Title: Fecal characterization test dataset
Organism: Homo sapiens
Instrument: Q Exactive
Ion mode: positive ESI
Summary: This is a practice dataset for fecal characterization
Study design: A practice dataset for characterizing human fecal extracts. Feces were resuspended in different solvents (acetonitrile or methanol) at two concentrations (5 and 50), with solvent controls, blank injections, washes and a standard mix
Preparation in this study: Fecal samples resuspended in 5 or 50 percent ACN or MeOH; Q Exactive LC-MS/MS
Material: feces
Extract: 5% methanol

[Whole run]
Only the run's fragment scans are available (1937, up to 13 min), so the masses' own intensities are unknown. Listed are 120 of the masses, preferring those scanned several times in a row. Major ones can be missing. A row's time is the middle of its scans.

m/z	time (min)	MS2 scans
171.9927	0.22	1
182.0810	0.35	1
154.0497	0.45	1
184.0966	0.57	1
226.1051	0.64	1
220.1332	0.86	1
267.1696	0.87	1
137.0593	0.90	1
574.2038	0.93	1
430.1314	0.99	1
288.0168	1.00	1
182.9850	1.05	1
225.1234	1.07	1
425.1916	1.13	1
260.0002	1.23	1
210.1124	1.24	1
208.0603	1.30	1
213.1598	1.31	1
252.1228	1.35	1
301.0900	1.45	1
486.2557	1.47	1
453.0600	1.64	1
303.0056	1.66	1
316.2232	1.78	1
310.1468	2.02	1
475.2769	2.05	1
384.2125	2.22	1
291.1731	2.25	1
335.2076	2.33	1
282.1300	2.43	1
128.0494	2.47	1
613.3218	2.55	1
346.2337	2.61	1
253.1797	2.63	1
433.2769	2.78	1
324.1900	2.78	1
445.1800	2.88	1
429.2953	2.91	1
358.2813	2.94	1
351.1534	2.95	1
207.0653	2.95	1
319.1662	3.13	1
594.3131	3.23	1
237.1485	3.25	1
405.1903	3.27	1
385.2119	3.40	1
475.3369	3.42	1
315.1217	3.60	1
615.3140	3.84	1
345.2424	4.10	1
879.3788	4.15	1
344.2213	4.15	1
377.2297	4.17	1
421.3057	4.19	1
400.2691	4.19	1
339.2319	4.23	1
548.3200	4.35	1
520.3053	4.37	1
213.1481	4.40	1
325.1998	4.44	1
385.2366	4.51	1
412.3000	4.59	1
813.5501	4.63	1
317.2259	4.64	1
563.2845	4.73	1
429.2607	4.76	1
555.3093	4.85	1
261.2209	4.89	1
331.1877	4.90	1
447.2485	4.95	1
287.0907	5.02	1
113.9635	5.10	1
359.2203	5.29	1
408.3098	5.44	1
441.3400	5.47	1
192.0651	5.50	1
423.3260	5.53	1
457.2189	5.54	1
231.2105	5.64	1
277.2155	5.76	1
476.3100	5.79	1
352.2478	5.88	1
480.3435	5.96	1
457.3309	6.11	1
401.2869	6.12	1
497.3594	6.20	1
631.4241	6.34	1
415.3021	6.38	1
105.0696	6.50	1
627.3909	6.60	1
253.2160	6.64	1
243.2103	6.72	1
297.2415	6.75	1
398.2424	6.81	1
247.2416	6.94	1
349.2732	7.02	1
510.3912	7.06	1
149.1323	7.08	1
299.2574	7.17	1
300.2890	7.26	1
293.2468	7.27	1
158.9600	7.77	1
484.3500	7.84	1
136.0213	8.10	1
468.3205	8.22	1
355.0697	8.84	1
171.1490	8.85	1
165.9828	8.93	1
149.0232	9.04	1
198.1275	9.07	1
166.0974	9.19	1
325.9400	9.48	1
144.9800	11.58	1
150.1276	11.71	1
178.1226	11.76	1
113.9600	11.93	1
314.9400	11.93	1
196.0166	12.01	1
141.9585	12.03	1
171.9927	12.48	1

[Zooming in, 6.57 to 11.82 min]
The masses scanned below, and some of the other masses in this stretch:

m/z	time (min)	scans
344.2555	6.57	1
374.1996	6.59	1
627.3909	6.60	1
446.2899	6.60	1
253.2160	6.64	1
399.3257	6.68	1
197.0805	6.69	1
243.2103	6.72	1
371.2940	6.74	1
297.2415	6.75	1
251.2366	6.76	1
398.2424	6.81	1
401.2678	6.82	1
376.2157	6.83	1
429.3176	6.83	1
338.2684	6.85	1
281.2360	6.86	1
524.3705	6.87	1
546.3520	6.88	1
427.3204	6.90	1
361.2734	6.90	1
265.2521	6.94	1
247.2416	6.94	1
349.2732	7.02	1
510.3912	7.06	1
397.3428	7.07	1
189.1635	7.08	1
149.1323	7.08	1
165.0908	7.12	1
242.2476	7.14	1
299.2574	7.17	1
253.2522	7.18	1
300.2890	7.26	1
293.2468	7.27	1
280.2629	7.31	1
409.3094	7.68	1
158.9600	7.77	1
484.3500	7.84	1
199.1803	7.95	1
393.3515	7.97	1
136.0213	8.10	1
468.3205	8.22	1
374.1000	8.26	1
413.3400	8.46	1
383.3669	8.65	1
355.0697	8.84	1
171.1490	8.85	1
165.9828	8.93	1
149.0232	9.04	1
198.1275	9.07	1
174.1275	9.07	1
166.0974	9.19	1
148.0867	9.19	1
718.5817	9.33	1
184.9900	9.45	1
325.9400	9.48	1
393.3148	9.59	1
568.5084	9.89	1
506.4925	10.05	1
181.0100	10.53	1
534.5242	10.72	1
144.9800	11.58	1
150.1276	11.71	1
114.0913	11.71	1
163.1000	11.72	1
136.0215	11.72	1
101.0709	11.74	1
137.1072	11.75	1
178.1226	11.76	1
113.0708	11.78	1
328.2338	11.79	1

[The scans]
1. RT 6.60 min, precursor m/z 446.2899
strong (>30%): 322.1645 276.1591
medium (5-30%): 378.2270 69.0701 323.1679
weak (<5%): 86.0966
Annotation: Precursor ion composition C26H40NO5+; no structure assigned.
Peak assignments: m/z 378.2270 C21H32NO5+ (loss of C5H8) | m/z 322.1645 C17H24NO5+ | m/z 276.1591 C16H22NO3+ | m/z 86.0966 C5H12N+ | m/z 69.0701 C5H9+

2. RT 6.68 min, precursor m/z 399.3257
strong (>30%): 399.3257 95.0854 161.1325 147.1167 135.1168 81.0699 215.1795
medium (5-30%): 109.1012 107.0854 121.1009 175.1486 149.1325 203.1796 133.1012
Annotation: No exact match. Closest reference: ChenoDeoxyCholic acid, CC(CCC(=O)O)C1CCC2C3C(O)CC4CC(O)CCC4(C)C3CCC12C ([M+H-2H2O]+ 357.2788), shifted by +42.0470 (+C3H6). Ion formula C27H43O2+.
Peak assignments: m/z 399.3257 C27H43O2+ (precursor) | m/z 215.1795 C16H23+ | m/z 203.1796 C15H23+ | m/z 175.1486 C13H19+ | m/z 161.1325 C12H17+ | m/z 149.1325 C11H17+ | m/z 147.1167 C11H15+ | m/z 135.1168 C10H15+ | m/z 133.1012 C10H13+ | m/z 121.1009 C9H13+ | m/z 109.1012 C8H13+ | m/z 107.0854 C8H11+ | m/z 95.0854 C7H11+ | m/z 81.0699 C6H9+

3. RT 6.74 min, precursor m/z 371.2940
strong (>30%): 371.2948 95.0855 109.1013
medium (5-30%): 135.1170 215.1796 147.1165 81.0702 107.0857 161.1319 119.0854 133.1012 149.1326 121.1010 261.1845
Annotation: The ion is C25H39O2+. Likely class: Steroids and steroid derivatives.
Peak assignments: m/z 371.2948 C25H39O2+ (precursor) | m/z 261.1845 C17H25O2+ | m/z 215.1796 C16H23+ | m/z 161.1319 C12H17+ | m/z 149.1326 C11H17+ | m/z 147.1165 C11H15+ | m/z 135.1170 C10H15+ | m/z 133.1012 C10H13+ | m/z 121.1010 C9H13+ | m/z 119.0854 C9H11+ | m/z 109.1013 C8H13+ | m/z 107.0857 C8H11+ | m/z 95.0855 C7H11+ | m/z 81.0702 C6H9+

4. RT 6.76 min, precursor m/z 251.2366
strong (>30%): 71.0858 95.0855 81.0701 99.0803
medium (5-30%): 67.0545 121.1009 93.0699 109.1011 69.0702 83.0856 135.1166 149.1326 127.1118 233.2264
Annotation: The ion is C17H31O+.
Peak assignments: m/z 233.2264 C17H29+ (loss of H2O) | m/z 149.1326 C11H17+ | m/z 135.1166 C10H15+ | m/z 127.1118 C8H15O+ | m/z 121.1009 C9H13+ | m/z 109.1011 C8H13+ | m/z 99.0803 C6H11O+ | m/z 95.0855 C7H11+ | m/z 93.0699 C7H9+ | m/z 83.0856 C6H11+ | m/z 81.0701 C6H9+ | m/z 71.0858 C5H11+ | m/z 69.0702 C5H9+ | m/z 67.0545 C5H7+

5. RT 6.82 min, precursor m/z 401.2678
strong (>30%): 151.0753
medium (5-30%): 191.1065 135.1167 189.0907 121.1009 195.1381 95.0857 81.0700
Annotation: Ion C25H37O4+, likely [M+H]+ of C25H36O4; structure open. Likely class: Prenol lipids.
Ranked candidates for C25H36O4 [M+H]+: 11'-carboxy-gamma-tocotrienol, CC(=CCCC1(C)CCc2cc(O)c(C)c(C)c2O1)CCC=C(C)CCC(=O)O, p=0.51 | CCCOC(=O)C(C)=CCCC(C)=CCCC1(C)CCc2cc(O)cc(C)c2O1, p=0.08 | other, p=0.41
Peak assignments: m/z 195.1381 C12H19O2+ | m/z 191.1065 C12H15O2+ | m/z 189.0907 C12H13O2+ | m/z 151.0753 C9H11O2+ | m/z 135.1167 C10H15+ | m/z 121.1009 C9H13+ | m/z 95.0857 C7H11+ | m/z 81.0700 C6H9+

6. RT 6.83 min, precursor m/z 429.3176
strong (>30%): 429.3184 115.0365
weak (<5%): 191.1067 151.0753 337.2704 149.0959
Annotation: Ion C22H46NaO6+, likely [M+Na]+ of C22H46O6; structure open.
Peak assignments: m/z 429.3184 C22H46NaO6+ (precursor) | m/z 337.2704 C19H38NaO3+ (loss of C3H8O3) | m/z 151.0753 C9H11O2+ | m/z 149.0959 C10H13O+ | m/z 115.0365 C3H8NaO3+

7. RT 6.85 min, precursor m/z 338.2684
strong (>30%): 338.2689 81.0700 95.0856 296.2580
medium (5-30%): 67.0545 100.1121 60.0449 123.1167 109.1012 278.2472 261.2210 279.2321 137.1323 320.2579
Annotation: The ion is C20H36NO3+.
Peak assignments: m/z 338.2689 C20H36NO3+ (precursor) | m/z 320.2579 C20H34NO2+ (loss of H2O) | m/z 296.2580 C18H34NO2+ (loss of C2H2O) | m/z 279.2321 C18H31O2+ (loss of C2H5NO) | m/z 278.2472 C18H32NO+ (loss of C2H4O2) | m/z 261.2210 C18H29O+ (loss of C2H7NO2) | m/z 137.1323 C10H17+ | m/z 123.1167 C9H15+ | m/z 109.1012 C8H13+ | m/z 100.1121 C6H14N+ | m/z 95.0856 C7H11+ | m/z 81.0700 C6H9+ | m/z 67.0545 C5H7+ | m/z 60.0449 C2H6NO+

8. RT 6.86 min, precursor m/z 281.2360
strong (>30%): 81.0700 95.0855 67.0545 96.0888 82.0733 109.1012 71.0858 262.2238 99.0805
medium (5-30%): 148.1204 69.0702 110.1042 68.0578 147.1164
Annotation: Small ions: 81.0700 C6H9+, 71.0858 C5H11+, 69.0702 C5H9+, 67.0545 C5H7+. No formula scored well. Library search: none.

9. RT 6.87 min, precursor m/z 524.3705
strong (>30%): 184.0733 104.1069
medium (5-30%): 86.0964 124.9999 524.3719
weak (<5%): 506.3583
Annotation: Level 3: LPC 18:0 | C26H54NO7P | [M+H]+.
Peak assignments: m/z 524.3719 C26H55NO7P+ (precursor) | m/z 506.3583 C26H53NO6P+ (loss of H2O) | m/z 184.0733 C5H15NO4P+ | m/z 124.9999 C2H6O4P+ | m/z 104.1069 C5H14NO+ | m/z 86.0964 C5H12N+

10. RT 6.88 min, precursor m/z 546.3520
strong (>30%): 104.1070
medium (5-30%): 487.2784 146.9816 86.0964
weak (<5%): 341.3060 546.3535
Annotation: Appears at about the same time as scan 9, and together they fit one molecule, C26H54NO7P, as [M+H]+ there and [M+Na]+ here. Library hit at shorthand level: LPC 18:0 | C26H54NO7P | [M+Na]+. Compound class: lysophosphatidylcholine.
Peak assignments: m/z 546.3535 C26H54NNaO7P+ (precursor) | m/z 487.2784 C23H45NaO7P+ (loss of C3H9N) | m/z 341.3060 C21H41O3+ | m/z 146.9816 C2H5NaO4P+ | m/z 104.1070 C5H14NO+ | m/z 86.0964 C5H12N+

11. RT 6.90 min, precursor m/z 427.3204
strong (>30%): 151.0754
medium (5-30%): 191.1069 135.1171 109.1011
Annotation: The ion is C28H43O3+. Likely class: Prenol lipids.
Peak assignments: m/z 191.1069 C12H15O2+ | m/z 151.0754 C9H11O2+ | m/z 135.1171 C10H15+ | m/z 109.1011 C8H13+

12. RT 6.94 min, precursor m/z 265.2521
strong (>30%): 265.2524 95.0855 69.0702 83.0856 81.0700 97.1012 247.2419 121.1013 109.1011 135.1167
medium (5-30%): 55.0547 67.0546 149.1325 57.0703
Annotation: The ion is C18H33O+. Likely class: Fatty Acyls.
Peak assignments: m/z 265.2524 C18H33O+ (precursor) | m/z 247.2419 C18H31+ (loss of H2O) | m/z 149.1325 C11H17+ | m/z 135.1167 C10H15+ | m/z 121.1013 C9H13+ | m/z 109.1011 C8H13+ | m/z 97.1012 C7H13+ | m/z 95.0855 C7H11+ | m/z 83.0856 C6H11+ | m/z 81.0700 C6H9+ | m/z 69.0702 C5H9+ | m/z 67.0546 C5H7+ | m/z 57.0703 C4H9+ | m/z 55.0547 C4H7+

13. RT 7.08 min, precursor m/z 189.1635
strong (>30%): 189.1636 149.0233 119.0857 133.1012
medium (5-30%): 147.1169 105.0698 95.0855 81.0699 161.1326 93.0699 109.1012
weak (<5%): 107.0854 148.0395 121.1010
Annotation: The ion is C14H21+.
Ranked candidates for C14H22O [M+H-H2O]+: C=C(C)C1CCC2(C)CCC(O)C=C2C1, p=0.07 | CC1(O)CCC2C=CCC3C(C21)C3(C)C (in silico), p=0.03 | CC1=CC2(C=CC(C)O2)C(C(C)C)CC1, p=0.03 | other, p=0.87
Peak assignments: m/z 189.1636 C14H21+ (precursor) | m/z 161.1326 C12H17+ (loss of C2H4) | m/z 147.1169 C11H15+ (loss of C3H6) | m/z 133.1012 C10H13+ (loss of C4H8) | m/z 121.1010 C9H13+ (loss of C5H8) | m/z 119.0857 C9H11+ (loss of C5H10) | m/z 109.1012 C8H13+ (loss of C6H8) | m/z 107.0854 C8H11+ (loss of C6H10) | m/z 105.0698 C8H9+ (loss of C6H12) | m/z 95.0855 C7H11+ (loss of C7H10) | m/z 93.0699 C7H9+ (loss of C7H12) | m/z 81.0699 C6H9+

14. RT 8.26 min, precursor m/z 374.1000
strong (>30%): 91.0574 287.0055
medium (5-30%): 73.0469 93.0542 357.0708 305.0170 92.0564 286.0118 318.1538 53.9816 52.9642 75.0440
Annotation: Small ions: 93.0542 C3H9O3+, 75.0440 C3H7O2+. No formula scored well. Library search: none.

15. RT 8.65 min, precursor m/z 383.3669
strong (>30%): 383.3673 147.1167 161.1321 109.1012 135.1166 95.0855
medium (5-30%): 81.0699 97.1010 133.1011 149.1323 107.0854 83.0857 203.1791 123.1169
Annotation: The ion is C28H47+. Likely class: Steroids and steroid derivatives.
Ranked candidates: Campesterol, CC(C)C(C)CCC(C)C1CCC2C3CC=C4CC(O)CCC4(C)C3CCC12C as [M+H-H2O]+, p=0.26 | 6alpha-hydroxycampestanol, CC(C)C(C)CCC(C)C1CCC2C3CC(O)C4CC(O)CCC4(C)C3CCC12C as [M+H-2H2O]+, p=0.04 | other, p=0.70
Peak assignments: m/z 383.3673 C28H47+ (precursor) | m/z 203.1791 C15H23+ | m/z 161.1321 C12H17+ | m/z 149.1323 C11H17+ | m/z 147.1167 C11H15+ | m/z 135.1166 C10H15+ | m/z 133.1011 C10H13+ | m/z 123.1169 C9H15+ | m/z 109.1012 C8H13+ | m/z 107.0854 C8H11+ | m/z 97.1010 C7H13+ | m/z 95.0855 C7H11+ | m/z 83.0857 C6H11+ | m/z 81.0699 C6H9+

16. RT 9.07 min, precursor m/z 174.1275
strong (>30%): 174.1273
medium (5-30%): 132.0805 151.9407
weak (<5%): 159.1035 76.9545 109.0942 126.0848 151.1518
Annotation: Ion C12H16N+, likely [M+H]+ of C12H15N; structure open.
Peak assignments: m/z 174.1273 C12H16N+ (precursor) | m/z 159.1035 C11H13N+• | m/z 132.0805 C9H10N+ (loss of C3H6)

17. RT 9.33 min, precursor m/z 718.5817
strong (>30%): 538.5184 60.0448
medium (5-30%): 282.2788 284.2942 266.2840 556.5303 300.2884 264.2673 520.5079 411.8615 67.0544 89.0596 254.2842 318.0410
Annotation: [M+H]+ of HexCer 34:0;O3, C40H79NO9.
Peak assignments: m/z 556.5303 C34H70NO4+ | m/z 538.5184 C34H68NO3+ | m/z 520.5079 C34H66NO2+ | m/z 300.2884 C18H38NO2+ | m/z 284.2942 C18H38NO+ | m/z 282.2788 C18H36NO+ | m/z 266.2840 C18H36N+ | m/z 254.2842 C17H36N+ | m/z 67.0544 C5H7+ | m/z 60.0448 C2H6NO+

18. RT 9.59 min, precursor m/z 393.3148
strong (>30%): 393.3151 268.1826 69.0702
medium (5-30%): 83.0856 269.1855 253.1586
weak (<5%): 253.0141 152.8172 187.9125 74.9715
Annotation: The ion is C28H41O+. Likely class: Steroids and steroid derivatives.
Ranked candidates for C28H40O [M+H]+: CC(C)C(C)C=CC(C)C1CC=C2C3=C(CCC21C)C1(C)CCC(=O)C=C1CC3 (in silico), p=0.10 | other, p=0.90
Peak assignments: m/z 393.3151 C28H41O+ (precursor) | m/z 268.1826 C19H24O+• | m/z 253.1586 C18H21O+ | m/z 83.0856 C6H11+ | m/z 69.0702 C5H9+

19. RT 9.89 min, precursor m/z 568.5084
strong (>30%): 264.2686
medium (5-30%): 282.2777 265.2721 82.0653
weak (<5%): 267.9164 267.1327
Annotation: The ion is C38H66NO2+. Likely class: Sphingolipids.
Peak assignments: m/z 264.2686 C18H34N+ | m/z 82.0653 C5H8N+

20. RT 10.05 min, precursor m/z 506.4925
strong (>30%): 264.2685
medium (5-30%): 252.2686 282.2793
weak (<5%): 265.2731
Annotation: [M+H-H2O]+ of Cer 18:1;O2/15:0, C33H65NO3 (rule-based lipid annotation).
Peak assignments: m/z 282.2793 C18H36NO+ | m/z 264.2685 C18H34N+ | m/z 252.2686 C17H34N+

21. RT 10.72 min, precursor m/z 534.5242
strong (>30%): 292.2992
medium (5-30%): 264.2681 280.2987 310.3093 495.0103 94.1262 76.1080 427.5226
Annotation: The ion is C35H68NO2+. Likely class: Sphingolipids.
Peak assignments: m/z 310.3093 C20H40NO+ | m/z 292.2992 C20H38N+ | m/z 280.2987 C19H38N+ | m/z 264.2681 C18H34N+

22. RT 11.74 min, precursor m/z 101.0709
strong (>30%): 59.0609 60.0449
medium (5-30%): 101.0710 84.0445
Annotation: The ion is C4H9N2O+. Likely class: Carboxylic acids and derivatives.
Peak assignments: m/z 101.0710 C4H9N2O+ (precursor) | m/z 84.0445 C4H6NO+ (loss of NH3) | m/z 60.0449 C2H6NO+ (loss of C2H3N) | m/z 59.0609 C2H7N2+ (loss of C2H2O)

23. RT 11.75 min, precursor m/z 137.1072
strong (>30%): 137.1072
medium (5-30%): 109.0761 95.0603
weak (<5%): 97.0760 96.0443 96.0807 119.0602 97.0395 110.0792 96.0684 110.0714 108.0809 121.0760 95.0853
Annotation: The ion is C8H13N2+.
Ranked candidates for C8H12N2 [M+H]+: 2-ethyl-3,5-dimethylpyrazine, CCc1ncc(C)nc1C, p=0.14 | 2,3,5,6-Tetramethylpyrazine, Cc1nc(C)c(C)nc1C, p=0.06 | 3-Ethyl-2,5-dimethylpyrazine, CCc1nc(C)cnc1C, p=0.06 | 2-Isopropyl-5-methylpyrazine, Cc1cnc(C(C)C)cn1, p=0.04 | 5-Ethyl-2,3-dimethylpyrazine, CCc1cnc(C)c(C)n1, p=0.03 | other, p=0.67
Peak assignments: m/z 137.1072 C8H13N2+ (precursor) | m/z 121.0760 C7H9N2+ (loss of CH4) | m/z 109.0761 C6H9N2+ (loss of C2H4) | m/z 108.0809 C7H10N+ (loss of CH3N) | m/z 97.0760 C5H9N2+ (loss of C3H4) | m/z 96.0807 C6H10N+ (loss of C2H3N) | m/z 95.0853 C7H11+ (loss of CH2N2) | m/z 95.0603 C5H7N2+ (loss of C3H6)

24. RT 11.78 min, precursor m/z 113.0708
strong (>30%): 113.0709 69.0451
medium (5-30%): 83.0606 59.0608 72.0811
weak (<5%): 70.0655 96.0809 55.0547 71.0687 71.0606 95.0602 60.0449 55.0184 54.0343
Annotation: Ion C5H9N2O+, likely [M+H]+ of C5H8N2O; structure open.
Ranked candidates for C5H8N2O [M+H]+: OCCn1ccnc1, p=0.18 | other, p=0.82
Peak assignments: m/z 113.0709 C5H9N2O+ (precursor) | m/z 95.0602 C5H7N2+ (loss of H2O) | m/z 83.0606 C4H7N2+ (loss of CH2O) | m/z 71.0606 C3H7N2+ (loss of C2H2O) | m/z 70.0655 C4H8N+ (loss of HNCO) | m/z 69.0451 C3H5N2+ (loss of C2H4O) | m/z 60.0449 C2H6NO+ (loss of C3H3N) | m/z 59.0608 C2H7N2+ (loss of C3H2O) | m/z 55.0547 C4H7+ (loss of CH2N2O) | m/z 55.0184 C3H3O+ (loss of C2H6N2) | m/z 54.0343 C3H4N+ (loss of C2H5NO)

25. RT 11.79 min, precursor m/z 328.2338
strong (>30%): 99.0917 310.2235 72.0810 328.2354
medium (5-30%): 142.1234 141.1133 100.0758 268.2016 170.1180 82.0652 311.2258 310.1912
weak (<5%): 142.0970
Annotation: Ion C15H30N5O3+, likely [M+H]+ of C15H29N5O3; structure open. Likely class: Carboxylic acids and derivatives.
Peak assignments: m/z 328.2354 C15H30N5O3+ (precursor) | m/z 310.2235 C15H28N5O2+ (loss of H2O) | m/z 268.2016 C14H26N3O2+ (loss of CH4N2O) | m/z 170.1180 C9H16NO2+ | m/z 142.1234 C8H16NO+ | m/z 142.0970 C6H12N3O+ | m/z 141.1133 C6H13N4+ | m/z 100.0758 C5H10NO+ | m/z 99.0917 C5H11N2+ | m/z 82.0652 C5H8N+ | m/z 72.0810 C4H10N+

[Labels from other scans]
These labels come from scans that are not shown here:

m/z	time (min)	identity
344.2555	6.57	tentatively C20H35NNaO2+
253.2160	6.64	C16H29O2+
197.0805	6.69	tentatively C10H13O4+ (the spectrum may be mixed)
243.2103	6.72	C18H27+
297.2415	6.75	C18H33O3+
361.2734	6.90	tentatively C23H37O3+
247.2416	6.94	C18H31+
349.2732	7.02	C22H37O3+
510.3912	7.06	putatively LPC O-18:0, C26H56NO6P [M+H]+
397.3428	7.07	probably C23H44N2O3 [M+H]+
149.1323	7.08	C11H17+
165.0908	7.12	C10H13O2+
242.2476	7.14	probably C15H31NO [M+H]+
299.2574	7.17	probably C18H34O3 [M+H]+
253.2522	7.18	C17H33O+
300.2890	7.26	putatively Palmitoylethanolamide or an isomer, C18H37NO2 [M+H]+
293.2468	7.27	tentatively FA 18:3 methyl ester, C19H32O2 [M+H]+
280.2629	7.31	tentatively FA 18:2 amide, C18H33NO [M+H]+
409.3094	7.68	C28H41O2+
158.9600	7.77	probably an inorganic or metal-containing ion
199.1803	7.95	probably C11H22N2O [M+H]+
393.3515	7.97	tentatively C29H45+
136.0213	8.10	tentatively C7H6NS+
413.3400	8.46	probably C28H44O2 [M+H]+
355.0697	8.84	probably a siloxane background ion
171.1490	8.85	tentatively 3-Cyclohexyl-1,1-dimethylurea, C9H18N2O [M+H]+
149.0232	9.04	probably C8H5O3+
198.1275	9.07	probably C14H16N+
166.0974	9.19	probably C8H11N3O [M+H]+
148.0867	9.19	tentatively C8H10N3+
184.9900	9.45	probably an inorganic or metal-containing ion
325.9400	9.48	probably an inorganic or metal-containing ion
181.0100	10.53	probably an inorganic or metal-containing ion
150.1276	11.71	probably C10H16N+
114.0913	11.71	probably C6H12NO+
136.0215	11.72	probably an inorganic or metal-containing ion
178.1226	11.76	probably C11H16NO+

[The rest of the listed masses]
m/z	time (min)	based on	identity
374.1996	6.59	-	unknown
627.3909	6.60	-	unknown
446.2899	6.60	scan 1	C26H40NO5+
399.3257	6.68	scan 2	C27H43O2+
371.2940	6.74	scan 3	C25H39O2+
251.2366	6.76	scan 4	C17H31O+
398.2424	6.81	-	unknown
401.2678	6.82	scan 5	probably C25H36O4 [M+H]+
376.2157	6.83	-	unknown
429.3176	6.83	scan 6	probably C22H46O6 [M+Na]+
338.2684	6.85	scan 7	C20H36NO3+
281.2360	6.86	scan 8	unknown
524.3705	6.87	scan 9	LPC 18:0, C26H54NO7P [M+H]+
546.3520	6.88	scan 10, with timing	probably [M+Na]+ of the molecule that gives 524.3705 (LPC 18:0)
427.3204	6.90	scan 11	C28H43O3+
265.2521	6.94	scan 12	C18H33O+
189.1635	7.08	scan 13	C14H21+
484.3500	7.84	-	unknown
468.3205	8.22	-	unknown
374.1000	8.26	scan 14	unknown
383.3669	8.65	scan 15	C28H47+
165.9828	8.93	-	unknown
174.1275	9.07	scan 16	probably C12H15N [M+H]+
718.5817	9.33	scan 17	HexCer 34:0;O3, C40H79NO9 [M+H]+
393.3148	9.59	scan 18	C28H41O+
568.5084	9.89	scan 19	C38H66NO2+
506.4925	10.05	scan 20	Cer 18:1;O2/15:0, C33H65NO3 [M+H-H2O]+
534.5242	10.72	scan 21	C35H68NO2+
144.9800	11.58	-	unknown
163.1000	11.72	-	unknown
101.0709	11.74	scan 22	C4H9N2O+
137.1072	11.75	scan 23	C8H13N2+
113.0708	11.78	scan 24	probably C5H8N2O [M+H]+
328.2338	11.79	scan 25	probably C15H29N5O3 [M+H]+

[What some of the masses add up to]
- At 6.87 min, 2 masses probably come from one molecule, LPC 18:0 (C26H54NO7P): 524.3705 [M+H]+ and 546.3520 [M+Na]+.